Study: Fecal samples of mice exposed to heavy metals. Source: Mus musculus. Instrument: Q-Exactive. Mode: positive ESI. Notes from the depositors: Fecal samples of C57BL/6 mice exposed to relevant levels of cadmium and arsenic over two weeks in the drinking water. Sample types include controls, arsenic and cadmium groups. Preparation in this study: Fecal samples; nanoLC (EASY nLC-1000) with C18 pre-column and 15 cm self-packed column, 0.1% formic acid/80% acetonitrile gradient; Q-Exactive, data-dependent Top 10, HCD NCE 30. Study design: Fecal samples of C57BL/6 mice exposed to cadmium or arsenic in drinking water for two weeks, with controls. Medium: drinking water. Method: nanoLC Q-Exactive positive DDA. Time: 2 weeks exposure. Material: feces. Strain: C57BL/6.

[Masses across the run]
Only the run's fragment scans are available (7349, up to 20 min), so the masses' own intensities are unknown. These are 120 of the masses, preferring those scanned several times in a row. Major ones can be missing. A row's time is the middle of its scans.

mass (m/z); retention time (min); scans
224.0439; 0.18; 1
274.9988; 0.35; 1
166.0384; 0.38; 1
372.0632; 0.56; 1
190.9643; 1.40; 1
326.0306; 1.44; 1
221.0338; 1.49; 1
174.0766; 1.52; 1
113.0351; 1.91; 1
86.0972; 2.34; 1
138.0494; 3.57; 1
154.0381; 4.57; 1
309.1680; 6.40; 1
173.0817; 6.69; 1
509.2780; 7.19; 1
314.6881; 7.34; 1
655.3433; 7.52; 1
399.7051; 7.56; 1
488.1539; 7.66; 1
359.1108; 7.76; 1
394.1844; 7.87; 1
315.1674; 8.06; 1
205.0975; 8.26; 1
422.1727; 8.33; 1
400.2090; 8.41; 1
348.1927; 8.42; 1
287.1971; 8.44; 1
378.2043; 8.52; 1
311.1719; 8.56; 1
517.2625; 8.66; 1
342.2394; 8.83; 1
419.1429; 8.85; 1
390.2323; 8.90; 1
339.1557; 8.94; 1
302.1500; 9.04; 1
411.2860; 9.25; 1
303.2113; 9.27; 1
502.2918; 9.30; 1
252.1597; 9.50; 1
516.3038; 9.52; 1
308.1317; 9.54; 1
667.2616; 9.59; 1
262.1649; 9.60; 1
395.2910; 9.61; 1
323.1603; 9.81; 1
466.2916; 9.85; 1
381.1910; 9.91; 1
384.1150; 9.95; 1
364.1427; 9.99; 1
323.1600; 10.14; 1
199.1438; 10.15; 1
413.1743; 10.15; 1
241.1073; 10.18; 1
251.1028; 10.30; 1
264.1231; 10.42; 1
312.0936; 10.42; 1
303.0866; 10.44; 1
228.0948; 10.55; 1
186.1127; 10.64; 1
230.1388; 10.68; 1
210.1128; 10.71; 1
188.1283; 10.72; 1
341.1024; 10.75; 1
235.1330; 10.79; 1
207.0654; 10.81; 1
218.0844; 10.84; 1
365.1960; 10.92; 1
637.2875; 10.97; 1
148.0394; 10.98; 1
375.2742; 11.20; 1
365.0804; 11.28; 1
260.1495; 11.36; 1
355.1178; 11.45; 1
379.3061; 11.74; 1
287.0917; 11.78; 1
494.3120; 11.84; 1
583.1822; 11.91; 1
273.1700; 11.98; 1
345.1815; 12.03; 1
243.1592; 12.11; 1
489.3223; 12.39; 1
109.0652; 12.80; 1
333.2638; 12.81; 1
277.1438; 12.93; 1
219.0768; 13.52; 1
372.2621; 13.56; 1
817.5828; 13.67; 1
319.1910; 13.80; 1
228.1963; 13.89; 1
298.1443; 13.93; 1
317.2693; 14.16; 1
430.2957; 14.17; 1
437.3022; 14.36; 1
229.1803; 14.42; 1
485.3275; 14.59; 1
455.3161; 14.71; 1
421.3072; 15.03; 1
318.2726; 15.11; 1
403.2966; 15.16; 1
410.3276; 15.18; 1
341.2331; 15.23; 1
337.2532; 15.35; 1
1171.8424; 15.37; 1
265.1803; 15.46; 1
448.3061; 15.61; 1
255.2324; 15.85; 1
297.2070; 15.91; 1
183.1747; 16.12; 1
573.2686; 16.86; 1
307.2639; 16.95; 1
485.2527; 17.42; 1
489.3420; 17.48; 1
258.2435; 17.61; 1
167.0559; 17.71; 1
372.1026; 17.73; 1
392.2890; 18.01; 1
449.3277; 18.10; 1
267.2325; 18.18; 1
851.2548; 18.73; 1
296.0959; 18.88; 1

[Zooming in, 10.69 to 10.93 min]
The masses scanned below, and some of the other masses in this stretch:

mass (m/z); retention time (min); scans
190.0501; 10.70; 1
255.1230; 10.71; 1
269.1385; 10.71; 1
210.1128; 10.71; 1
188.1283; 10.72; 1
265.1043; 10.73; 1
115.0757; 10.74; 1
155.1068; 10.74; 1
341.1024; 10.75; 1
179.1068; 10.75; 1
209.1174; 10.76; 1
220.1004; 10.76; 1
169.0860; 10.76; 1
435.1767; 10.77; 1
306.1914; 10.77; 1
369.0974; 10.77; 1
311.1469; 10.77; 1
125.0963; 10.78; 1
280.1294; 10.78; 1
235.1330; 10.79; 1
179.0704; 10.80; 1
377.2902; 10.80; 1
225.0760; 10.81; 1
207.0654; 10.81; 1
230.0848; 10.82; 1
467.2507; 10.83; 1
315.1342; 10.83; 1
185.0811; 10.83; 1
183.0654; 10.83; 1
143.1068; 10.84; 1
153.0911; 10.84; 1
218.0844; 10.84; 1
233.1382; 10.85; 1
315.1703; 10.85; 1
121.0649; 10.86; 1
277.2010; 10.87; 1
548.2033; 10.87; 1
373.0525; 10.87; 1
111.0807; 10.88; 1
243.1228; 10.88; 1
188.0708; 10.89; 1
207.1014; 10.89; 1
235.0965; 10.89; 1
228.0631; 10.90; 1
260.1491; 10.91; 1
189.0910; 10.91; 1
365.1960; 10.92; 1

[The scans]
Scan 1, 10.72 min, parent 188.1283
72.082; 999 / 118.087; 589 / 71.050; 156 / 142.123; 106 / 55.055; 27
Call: Ion C9H18NO3+, likely [M+H]+ of C9H17NO3; structure open. Estimated probability 0.98.
Structure candidates for C9H17NO3 [M+H]+, most likely first:
- 2-(butanoylamino)pentanoic acid, CCCC(=O)NC(CCC)C(=O)O (0.06)
- 3-methyl-2-(2-methylpropanoylamino)butanoic acid, CC(C)C(=O)NC(C(=O)O)C(C)C (0.06)
- Val-C4:0, CCCC(=O)NC(C(=O)O)C(C)C (in silico) (0.04)
- none of these (0.84)
Fragment ions:
- 71.050 C4H7O+
- 72.082 C4H10N+
- 118.087 C5H12NO2+
- 142.123 C8H16NO+

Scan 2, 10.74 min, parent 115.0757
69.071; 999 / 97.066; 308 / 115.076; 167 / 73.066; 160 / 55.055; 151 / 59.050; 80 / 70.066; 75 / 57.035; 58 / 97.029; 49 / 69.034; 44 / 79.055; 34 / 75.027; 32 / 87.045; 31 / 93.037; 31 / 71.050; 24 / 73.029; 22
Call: Ion formula C6H11O2+; adduct and structure open. Estimated probability 1.00.
Fragment ions:
- 55.055 C4H7+
- 57.035 C3H5O+
- 59.050 C3H7O+
- 69.034 C4H5O+
- 69.071 C5H9+
- 73.066 C4H9O+
- 97.066 C6H9O+
- 115.076 C6H11O2+ precursor

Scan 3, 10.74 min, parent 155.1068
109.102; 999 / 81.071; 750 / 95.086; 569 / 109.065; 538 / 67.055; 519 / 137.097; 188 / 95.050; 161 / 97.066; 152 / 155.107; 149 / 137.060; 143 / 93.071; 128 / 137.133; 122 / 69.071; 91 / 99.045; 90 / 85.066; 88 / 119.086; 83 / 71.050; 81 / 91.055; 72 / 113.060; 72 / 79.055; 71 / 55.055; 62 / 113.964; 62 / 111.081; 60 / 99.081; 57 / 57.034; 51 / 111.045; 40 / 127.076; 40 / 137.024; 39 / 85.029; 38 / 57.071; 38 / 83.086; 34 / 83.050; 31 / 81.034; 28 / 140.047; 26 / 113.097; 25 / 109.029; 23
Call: Ion C9H15O2+, likely [M+H]+ of C9H14O2; structure open. Estimated probability 0.82.
Structure candidates for C9H14O2 [M+H]+, most likely first:
- 5-pent-1-enyloxolan-2-one, CCCC=CC1CCC(=O)O1 (0.21)
- none of these (0.79)
Fragment ions:
- 55.055 C4H7+
- 57.034 C3H5O+
- 67.055 C5H7+
- 69.071 C5H9+
- 71.050 C4H7O+
- 79.055 C6H7+
- 81.071 C6H9+
- 85.066 C5H9O+
- 91.055 C7H7+
- 93.071 C7H9+
- 95.050 C6H7O+
- 95.086 C7H11+
- 97.066 C6H9O+
- 99.045 C5H7O2+
- 99.081 C6H11O+
- 109.065 C7H9O+
- 109.102 C8H13+
- 111.081 C7H11O+
- 113.060 C6H9O2+
- 119.086 C9H11+
- 137.097 C9H13O+
- 155.107 C9H15O2+ precursor

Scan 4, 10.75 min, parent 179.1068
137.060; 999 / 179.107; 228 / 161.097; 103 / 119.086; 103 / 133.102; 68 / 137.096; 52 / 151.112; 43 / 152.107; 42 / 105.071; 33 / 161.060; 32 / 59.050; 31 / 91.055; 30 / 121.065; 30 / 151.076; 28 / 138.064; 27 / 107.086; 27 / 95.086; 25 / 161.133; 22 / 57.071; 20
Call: Ion formula C11H15O2+; adduct and structure open. Estimated probability 1.00.
Fragment ions:
- 119.086 C9H11+
- 133.102 C10H13+
- 137.060 C8H9O2+
- 151.112 C10H15O+
- 161.097 C11H13O+
- 179.107 C11H15O2+ precursor

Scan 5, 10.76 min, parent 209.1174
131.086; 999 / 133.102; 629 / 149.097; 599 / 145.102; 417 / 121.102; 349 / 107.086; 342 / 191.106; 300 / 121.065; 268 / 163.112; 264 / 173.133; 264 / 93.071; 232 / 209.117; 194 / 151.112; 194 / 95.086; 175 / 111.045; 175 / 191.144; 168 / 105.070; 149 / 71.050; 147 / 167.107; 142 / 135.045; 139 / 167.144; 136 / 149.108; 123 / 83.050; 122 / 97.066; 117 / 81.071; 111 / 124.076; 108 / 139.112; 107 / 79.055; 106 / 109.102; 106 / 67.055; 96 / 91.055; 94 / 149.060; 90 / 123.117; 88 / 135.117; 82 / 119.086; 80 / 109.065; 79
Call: Ion formula C12H17O3+; adduct and structure open. Estimated probability 1.00.
Fragment ions:
- 67.055 C5H7+
- 71.050 C4H7O+
- 79.055 C6H7+
- 81.071 C6H9+
- 83.050 C5H7O+
- 91.055 C7H7+
- 93.071 C7H9+
- 95.086 C7H11+
- 97.066 C6H9O+
- 105.070 C8H9+
- 107.086 C8H11+
- 109.065 C7H9O+
- 109.102 C8H13+
- 111.045 C6H7O2+
- 119.086 C9H11+
- 121.065 C8H9O+
- 121.102 C9H13+
- 123.117 C9H15+
- 131.086 C10H11+
- 133.102 C10H13+
- 135.045 C8H7O2+
- 135.117 C10H15+
- 139.112 C9H15O+
- 145.102 C11H13+
- 149.060 C9H9O2+
- 149.097 C10H13O+
- 151.112 C10H15O+
- 163.112 C11H15O+
- 167.107 C10H15O2+
- 209.117 C12H17O3+ precursor

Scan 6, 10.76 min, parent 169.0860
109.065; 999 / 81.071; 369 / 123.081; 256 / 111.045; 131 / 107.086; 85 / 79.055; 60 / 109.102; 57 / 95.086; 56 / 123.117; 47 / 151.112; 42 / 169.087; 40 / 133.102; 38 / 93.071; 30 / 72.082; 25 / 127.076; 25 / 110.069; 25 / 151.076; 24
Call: Ion C9H13O3+, likely [M+H]+ of C9H12O3; structure open. Estimated probability 0.93.
Structure candidates for C9H12O3 [M+H]+, most likely first:
- 3-methyl-2-(3-oxobutyl)-2H-furan-5-one, CC(=O)CCC1OC(=O)C=C1C (0.13)
- 3,5-dimethyl-5-(2-oxopropyl)furan-2-one, CC(=O)CC1(C)C=C(C)C(=O)O1 (0.10)
- CC(=O)CCC1=C(C)COC1=O (in silico) (0.05)
- none of these (0.72)
Fragment ions:
- 79.055 C6H7+
- 81.071 C6H9+
- 95.086 C7H11+
- 107.086 C8H11+
- 109.065 C7H9O+
- 111.045 C6H7O2+
- 123.081 C8H11O+
- 169.087 C9H13O3+ precursor

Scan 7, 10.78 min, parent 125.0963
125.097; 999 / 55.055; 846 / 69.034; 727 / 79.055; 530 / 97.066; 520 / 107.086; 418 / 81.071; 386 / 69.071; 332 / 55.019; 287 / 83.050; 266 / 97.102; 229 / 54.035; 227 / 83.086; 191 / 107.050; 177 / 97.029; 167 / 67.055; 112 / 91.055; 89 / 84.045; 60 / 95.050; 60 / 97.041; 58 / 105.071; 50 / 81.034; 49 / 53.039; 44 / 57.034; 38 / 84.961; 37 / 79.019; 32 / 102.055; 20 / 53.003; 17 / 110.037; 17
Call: Ion formula C8H13O+; adduct and structure open. Estimated probability 1.00.
Fragment ions:
- 53.039 C4H5+
- 55.019 C3H3O+
- 55.055 C4H7+
- 57.034 C3H5O+
- 67.055 C5H7+
- 69.034 C4H5O+
- 69.071 C5H9+
- 79.055 C6H7+
- 81.034 C5H5O+
- 81.071 C6H9+
- 83.050 C5H7O+
- 83.086 C6H11+
- 91.055 C7H7+
- 95.050 C6H7O+
- 97.066 C6H9O+
- 97.102 C7H13+
- 107.086 C8H11+
- 125.097 C8H13O+ precursor

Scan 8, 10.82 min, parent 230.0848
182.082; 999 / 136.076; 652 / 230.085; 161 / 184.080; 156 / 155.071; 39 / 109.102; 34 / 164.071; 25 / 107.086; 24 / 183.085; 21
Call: Ion C10H16NO3S+, likely [M+H]+ of C10H15NO3S; structure open. Estimated probability 0.87.
Fragment ions:
- 136.076 C8H10NO+
- 182.082 C9H12NO3+
- 184.080 C9H14NOS+
- 230.085 C10H16NO3S+ precursor

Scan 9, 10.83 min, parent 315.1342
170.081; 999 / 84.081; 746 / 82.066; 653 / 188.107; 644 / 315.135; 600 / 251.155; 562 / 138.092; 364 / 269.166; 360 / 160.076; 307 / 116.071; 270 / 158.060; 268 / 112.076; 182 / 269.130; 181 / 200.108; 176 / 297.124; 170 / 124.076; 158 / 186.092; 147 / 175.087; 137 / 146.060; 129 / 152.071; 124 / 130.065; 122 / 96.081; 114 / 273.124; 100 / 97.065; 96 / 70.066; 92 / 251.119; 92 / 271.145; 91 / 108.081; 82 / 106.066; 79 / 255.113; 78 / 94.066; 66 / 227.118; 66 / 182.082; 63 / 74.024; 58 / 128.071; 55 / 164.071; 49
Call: Ion formula C17H19N2O4+; adduct and structure open. Estimated probability 0.92.
Fragment ions:
- 70.066 C4H8N+
- 74.024 C2H4NO2+
- 82.066 C5H8N+
- 84.081 C5H10N+
- 94.066 C6H8N+
- 96.081 C6H10N+
- 97.065 C6H9O+
- 106.066 C7H8N+
- 108.081 C7H10N+
- 112.076 C6H10NO+
- 116.071 C5H10NO2+
- 124.076 C7H10NO+
- 128.071 C6H10NO2+
- 130.065 C9H8N+
- 138.092 C8H12NO+
- 146.060 C9H8NO+
- 152.071 C8H10NO2+
- 158.060 C10H8NO+
- 160.076 C10H10NO+
- 164.071 C9H10NO2+
- 170.081 C8H12NO3+
- 175.087 C10H11N2O+
- 182.082 C9H12NO3+
- 186.092 C12H12NO+
- 188.107 C12H14NO+
- 200.108 C13H14NO+
- 227.118 C14H15N2O+
- 251.119 C16H15N2O+
- 255.113 C15H15N2O2+
- 269.130 C16H17N2O2+
- 271.145 C16H19N2O2+
- 273.124 C15H17N2O3+
- 297.124 C17H17N2O3+
- 315.135 C17H19N2O4+ precursor

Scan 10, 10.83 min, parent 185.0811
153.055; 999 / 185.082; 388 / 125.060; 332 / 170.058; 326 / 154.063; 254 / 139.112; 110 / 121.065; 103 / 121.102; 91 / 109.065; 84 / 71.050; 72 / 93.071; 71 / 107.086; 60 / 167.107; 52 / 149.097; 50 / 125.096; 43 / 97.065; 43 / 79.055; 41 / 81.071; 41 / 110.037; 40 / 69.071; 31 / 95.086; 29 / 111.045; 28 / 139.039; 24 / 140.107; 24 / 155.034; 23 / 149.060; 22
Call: Ion C9H13O4+, likely [M+H]+ of C9H12O4; structure open. Estimated probability 0.96.
Fragment ions:
- 71.050 C4H7O+
- 79.055 C6H7+
- 81.071 C6H9+
- 93.071 C7H9+
- 97.065 C6H9O+
- 107.086 C8H11+
- 109.065 C7H9O+
- 121.065 C8H9O+
- 125.060 C7H9O2+
- 153.055 C8H9O3+
- 154.063 C8H10O3+•
- 170.058 C8H10O4+•
- 185.082 C9H13O4+ precursor

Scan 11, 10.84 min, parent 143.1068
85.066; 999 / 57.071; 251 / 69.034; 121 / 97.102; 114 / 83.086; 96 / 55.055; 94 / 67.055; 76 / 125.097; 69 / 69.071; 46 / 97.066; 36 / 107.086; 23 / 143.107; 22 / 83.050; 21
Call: Ion formula C8H15O2+; adduct and structure open. Estimated probability 0.96.
Fragment ions:
- 55.055 C4H7+
- 57.071 C4H9+
- 67.055 C5H7+
- 69.034 C4H5O+
- 69.071 C5H9+
- 83.086 C6H11+
- 85.066 C5H9O+
- 97.102 C7H13+
- 125.097 C8H13O+
- 143.107 C8H15O2+ precursor

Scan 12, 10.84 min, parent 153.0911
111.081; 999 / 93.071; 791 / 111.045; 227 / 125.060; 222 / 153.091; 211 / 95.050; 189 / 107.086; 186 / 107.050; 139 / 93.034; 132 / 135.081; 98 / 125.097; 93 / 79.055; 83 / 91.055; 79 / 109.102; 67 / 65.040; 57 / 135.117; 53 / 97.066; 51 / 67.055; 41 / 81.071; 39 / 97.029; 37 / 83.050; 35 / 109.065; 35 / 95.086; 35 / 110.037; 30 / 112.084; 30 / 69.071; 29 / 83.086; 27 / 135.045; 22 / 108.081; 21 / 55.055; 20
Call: Ion formula C9H13O2+; adduct and structure open. Estimated probability 1.00.
Fragment ions:
- 65.040 C5H5+
- 67.055 C5H7+
- 79.055 C6H7+
- 91.055 C7H7+
- 93.034 C6H5O+
- 93.071 C7H9+
- 95.050 C6H7O+
- 97.066 C6H9O+
- 107.050 C7H7O+
- 107.086 C8H11+
- 109.102 C8H13+
- 111.045 C6H7O2+
- 111.081 C7H11O+
- 125.060 C7H9O2+
- 125.097 C8H13O+
- 135.081 C9H11O+
- 153.091 C9H13O2+ precursor

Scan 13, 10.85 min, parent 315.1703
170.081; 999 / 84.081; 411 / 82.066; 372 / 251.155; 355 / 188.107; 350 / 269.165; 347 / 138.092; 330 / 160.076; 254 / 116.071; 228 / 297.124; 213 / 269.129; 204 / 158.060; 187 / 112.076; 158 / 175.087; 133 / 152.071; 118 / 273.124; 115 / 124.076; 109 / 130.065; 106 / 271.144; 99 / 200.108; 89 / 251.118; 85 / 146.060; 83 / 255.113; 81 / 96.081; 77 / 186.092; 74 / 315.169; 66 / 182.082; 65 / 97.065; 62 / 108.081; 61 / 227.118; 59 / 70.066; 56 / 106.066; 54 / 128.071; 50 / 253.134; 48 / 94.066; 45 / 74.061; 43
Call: Ion formula probably C18H23N2O3+. Estimated probability 0.57.
Fragment ions:
- 70.066 C4H8N+
- 74.061 C3H8NO+
- 82.066 C5H8N+
- 84.081 C5H10N+
- 94.066 C6H8N+
- 96.081 C6H10N+
- 97.065 C6H9O+
- 106.066 C7H8N+
- 108.081 C7H10N+
- 112.076 C6H10NO+
- 116.071 C5H10NO2+
- 124.076 C7H10NO+
- 128.071 C6H10NO2+
- 130.065 C9H8N+
- 138.092 C8H12NO+
- 146.060 C9H8NO+
- 152.071 C8H10NO2+
- 158.060 C10H8NO+
- 160.076 C10H10NO+
- 170.081 C8H12NO3+
- 175.087 C10H11N2O+
- 182.082 C9H12NO3+
- 186.092 C12H12NO+
- 188.107 C12H14NO+
- 200.108 C13H14NO+
- 227.118 C14H15N2O+
- 251.118 C16H15N2O+
- 251.155 C17H19N2+
- 253.134 C16H17N2O+
- 255.113 C15H15N2O2+
- 269.129 C16H17N2O2+
- 269.165 C17H21N2O+
- 273.124 C15H17N2O3+
- 315.169 C18H23N2O3+ precursor

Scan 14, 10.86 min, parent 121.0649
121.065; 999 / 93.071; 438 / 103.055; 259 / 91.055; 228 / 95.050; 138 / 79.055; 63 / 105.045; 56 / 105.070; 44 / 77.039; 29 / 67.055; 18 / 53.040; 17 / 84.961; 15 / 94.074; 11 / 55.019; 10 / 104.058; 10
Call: Ion formula C8H9O+; adduct and structure open. Estimated probability 1.00. Likely class: Benzene and substituted derivatives.
Fragment ions:
- 67.055 C5H7+
- 77.039 C6H5+
- 79.055 C6H7+
- 91.055 C7H7+
- 93.071 C7H9+
- 95.050 C6H7O+
- 103.055 C8H7+
- 121.065 C8H9O+ precursor

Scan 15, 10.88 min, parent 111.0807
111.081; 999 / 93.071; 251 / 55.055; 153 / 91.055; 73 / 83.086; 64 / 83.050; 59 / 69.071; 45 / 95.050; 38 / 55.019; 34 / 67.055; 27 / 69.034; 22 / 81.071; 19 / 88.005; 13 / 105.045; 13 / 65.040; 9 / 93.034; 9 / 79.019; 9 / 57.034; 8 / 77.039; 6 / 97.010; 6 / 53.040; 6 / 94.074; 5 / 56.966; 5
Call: Ion formula C7H11O+; adduct and structure open. Estimated probability 1.00.
Fragment ions:
- 55.019 C3H3O+
- 55.055 C4H7+
- 67.055 C5H7+
- 69.034 C4H5O+
- 69.071 C5H9+
- 81.071 C6H9+
- 83.050 C5H7O+
- 83.086 C6H11+
- 93.071 C7H9+
- 95.050 C6H7O+
- 111.081 C7H11O+ precursor

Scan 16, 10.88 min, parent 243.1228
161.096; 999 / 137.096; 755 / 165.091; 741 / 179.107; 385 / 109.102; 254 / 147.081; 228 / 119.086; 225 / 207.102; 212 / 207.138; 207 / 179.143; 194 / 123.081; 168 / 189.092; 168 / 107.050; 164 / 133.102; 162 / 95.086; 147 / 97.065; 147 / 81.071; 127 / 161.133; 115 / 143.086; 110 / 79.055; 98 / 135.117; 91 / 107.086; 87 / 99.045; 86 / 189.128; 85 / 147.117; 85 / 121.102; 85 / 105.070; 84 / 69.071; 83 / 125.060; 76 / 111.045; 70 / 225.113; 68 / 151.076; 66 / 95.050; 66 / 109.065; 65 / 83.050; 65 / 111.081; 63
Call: Ion C12H19O5+, likely [M+H]+ of C12H18O5; structure open. Estimated probability 0.87.
Fragment ions:
- 69.071 C5H9+
- 79.055 C6H7+
- 81.071 C6H9+
- 83.050 C5H7O+
- 95.050 C6H7O+
- 95.086 C7H11+
- 97.065 C6H9O+
- 99.045 C5H7O2+
- 105.070 C8H9+
- 107.050 C7H7O+
- 107.086 C8H11+
- 109.065 C7H9O+
- 109.102 C8H13+
- 111.045 C6H7O2+
- 111.081 C7H11O+
- 119.086 C9H11+
- 121.102 C9H13+
- 123.081 C8H11O+
- 125.060 C7H9O2+
- 133.102 C10H13+
- 135.117 C10H15+
- 137.096 C9H13O+
- 143.086 C11H11+
- 147.081 C10H11O+
- 147.117 C11H15+
- 151.076 C9H11O2+
- 161.096 C11H13O+
- 165.091 C10H13O2+
- 179.107 C11H15O2+
- 189.092 C12H13O2+
- 207.102 C12H15O3+
- 225.113 C12H17O4+

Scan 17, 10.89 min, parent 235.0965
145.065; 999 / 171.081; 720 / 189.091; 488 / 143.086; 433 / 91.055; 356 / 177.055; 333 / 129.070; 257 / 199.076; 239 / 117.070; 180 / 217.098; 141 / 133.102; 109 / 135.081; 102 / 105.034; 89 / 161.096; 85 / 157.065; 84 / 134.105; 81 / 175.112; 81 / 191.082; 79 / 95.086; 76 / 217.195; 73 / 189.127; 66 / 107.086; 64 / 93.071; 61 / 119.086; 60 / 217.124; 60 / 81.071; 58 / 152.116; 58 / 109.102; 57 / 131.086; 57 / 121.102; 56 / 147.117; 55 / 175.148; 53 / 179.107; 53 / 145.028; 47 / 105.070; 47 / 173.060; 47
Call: Ion C13H15O4+, likely [M+H]+ of C13H14O4; structure open. Estimated probability 0.84.
Fragment ions:
- 81.071 C6H9+
- 91.055 C7H7+
- 93.071 C7H9+
- 95.086 C7H11+
- 105.034 C7H5O+
- 105.070 C8H9+
- 107.086 C8H11+
- 117.070 C9H9+
- 119.086 C9H11+
- 121.102 C9H13+
- 129.070 C10H9+
- 131.086 C10H11+
- 133.102 C10H13+
- 135.081 C9H11O+
- 143.086 C11H11+
- 145.065 C10H9O+
- 147.117 C11H15+
- 157.065 C11H9O+
- 161.096 C11H13O+
- 171.081 C12H11O+
- 173.060 C11H9O2+
- 177.055 C10H9O3+
- 179.107 C11H15O2+
- 189.091 C12H13O2+
- 199.076 C13H11O2+

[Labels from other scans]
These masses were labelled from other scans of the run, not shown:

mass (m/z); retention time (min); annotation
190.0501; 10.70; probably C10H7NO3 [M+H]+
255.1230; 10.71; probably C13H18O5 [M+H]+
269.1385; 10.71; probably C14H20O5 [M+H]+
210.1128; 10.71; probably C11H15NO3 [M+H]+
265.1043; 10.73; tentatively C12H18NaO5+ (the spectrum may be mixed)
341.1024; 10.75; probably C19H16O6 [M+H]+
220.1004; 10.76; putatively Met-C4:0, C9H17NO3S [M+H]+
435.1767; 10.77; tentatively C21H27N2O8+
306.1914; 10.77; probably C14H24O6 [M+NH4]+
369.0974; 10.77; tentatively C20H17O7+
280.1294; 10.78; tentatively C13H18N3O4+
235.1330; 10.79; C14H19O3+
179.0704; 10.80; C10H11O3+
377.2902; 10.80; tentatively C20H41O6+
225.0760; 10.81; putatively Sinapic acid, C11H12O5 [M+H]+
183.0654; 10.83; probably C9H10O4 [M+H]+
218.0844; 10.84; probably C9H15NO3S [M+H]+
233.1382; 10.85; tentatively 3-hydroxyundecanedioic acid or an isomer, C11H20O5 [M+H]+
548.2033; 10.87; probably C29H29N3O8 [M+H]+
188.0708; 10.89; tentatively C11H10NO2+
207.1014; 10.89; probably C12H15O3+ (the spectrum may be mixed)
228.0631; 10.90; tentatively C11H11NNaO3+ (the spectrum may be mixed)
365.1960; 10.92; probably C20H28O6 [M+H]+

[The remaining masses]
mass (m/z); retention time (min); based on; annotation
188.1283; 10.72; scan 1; probably C9H17NO3 [M+H]+
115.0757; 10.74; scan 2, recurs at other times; C6H11O2+ (perhaps background, or a peak's tail)
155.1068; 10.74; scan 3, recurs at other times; probably C9H14O2 [M+H]+ (perhaps background, or a peak's tail)
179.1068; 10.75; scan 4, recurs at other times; C11H15O2+ (perhaps background, or a peak's tail)
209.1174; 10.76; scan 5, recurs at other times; C12H17O3+ (perhaps background, or a peak's tail)
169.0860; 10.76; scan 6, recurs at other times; probably C9H12O3 [M+H]+ (perhaps background, or a peak's tail)
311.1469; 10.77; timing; probably [M+Na]+ of the molecule that gives 306.1914 (C14H24O6)
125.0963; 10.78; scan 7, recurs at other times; C8H13O+ (perhaps background, or a peak's tail)
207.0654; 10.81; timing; probably [M+H-H2O]+ of the molecule that gives 225.0760 (putatively Sinapic acid)
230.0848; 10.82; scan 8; probably C10H15NO3S [M+H]+
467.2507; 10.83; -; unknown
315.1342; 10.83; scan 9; C17H19N2O4+
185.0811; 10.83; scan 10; probably C9H12O4 [M+H]+
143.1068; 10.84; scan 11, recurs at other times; C8H15O2+ (perhaps background, or a peak's tail)
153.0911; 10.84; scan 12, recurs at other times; C9H13O2+ (perhaps background, or a peak's tail)
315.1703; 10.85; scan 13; tentatively C18H23N2O3+
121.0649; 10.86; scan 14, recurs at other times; C8H9O+ (perhaps background, or a peak's tail)
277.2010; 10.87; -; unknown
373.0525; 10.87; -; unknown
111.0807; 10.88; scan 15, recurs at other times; C7H11O+ (perhaps background, or a peak's tail)
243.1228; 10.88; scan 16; probably C12H18O5 [M+H]+
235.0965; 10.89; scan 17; probably C13H14O4 [M+H]+
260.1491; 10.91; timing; probably [M+NH4]+ of the molecule that gives 243.1228 (C12H18O5)
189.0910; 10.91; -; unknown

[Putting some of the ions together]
- At 10.77 min, 2 masses probably come from one molecule, C14H24O6: 306.1914 [M+NH4]+ and 311.1469 [M+Na]+.
- At 10.81 min, 2 masses probably come from one molecule, putatively Sinapic acid (C11H12O5): 225.0760 [M+H]+ and 207.0654 [M+H-H2O]+.
- At 10.88 min, 2 masses probably come from one molecule, C12H18O5: 243.1228 [M+H]+ and 260.1491 [M+NH4]+.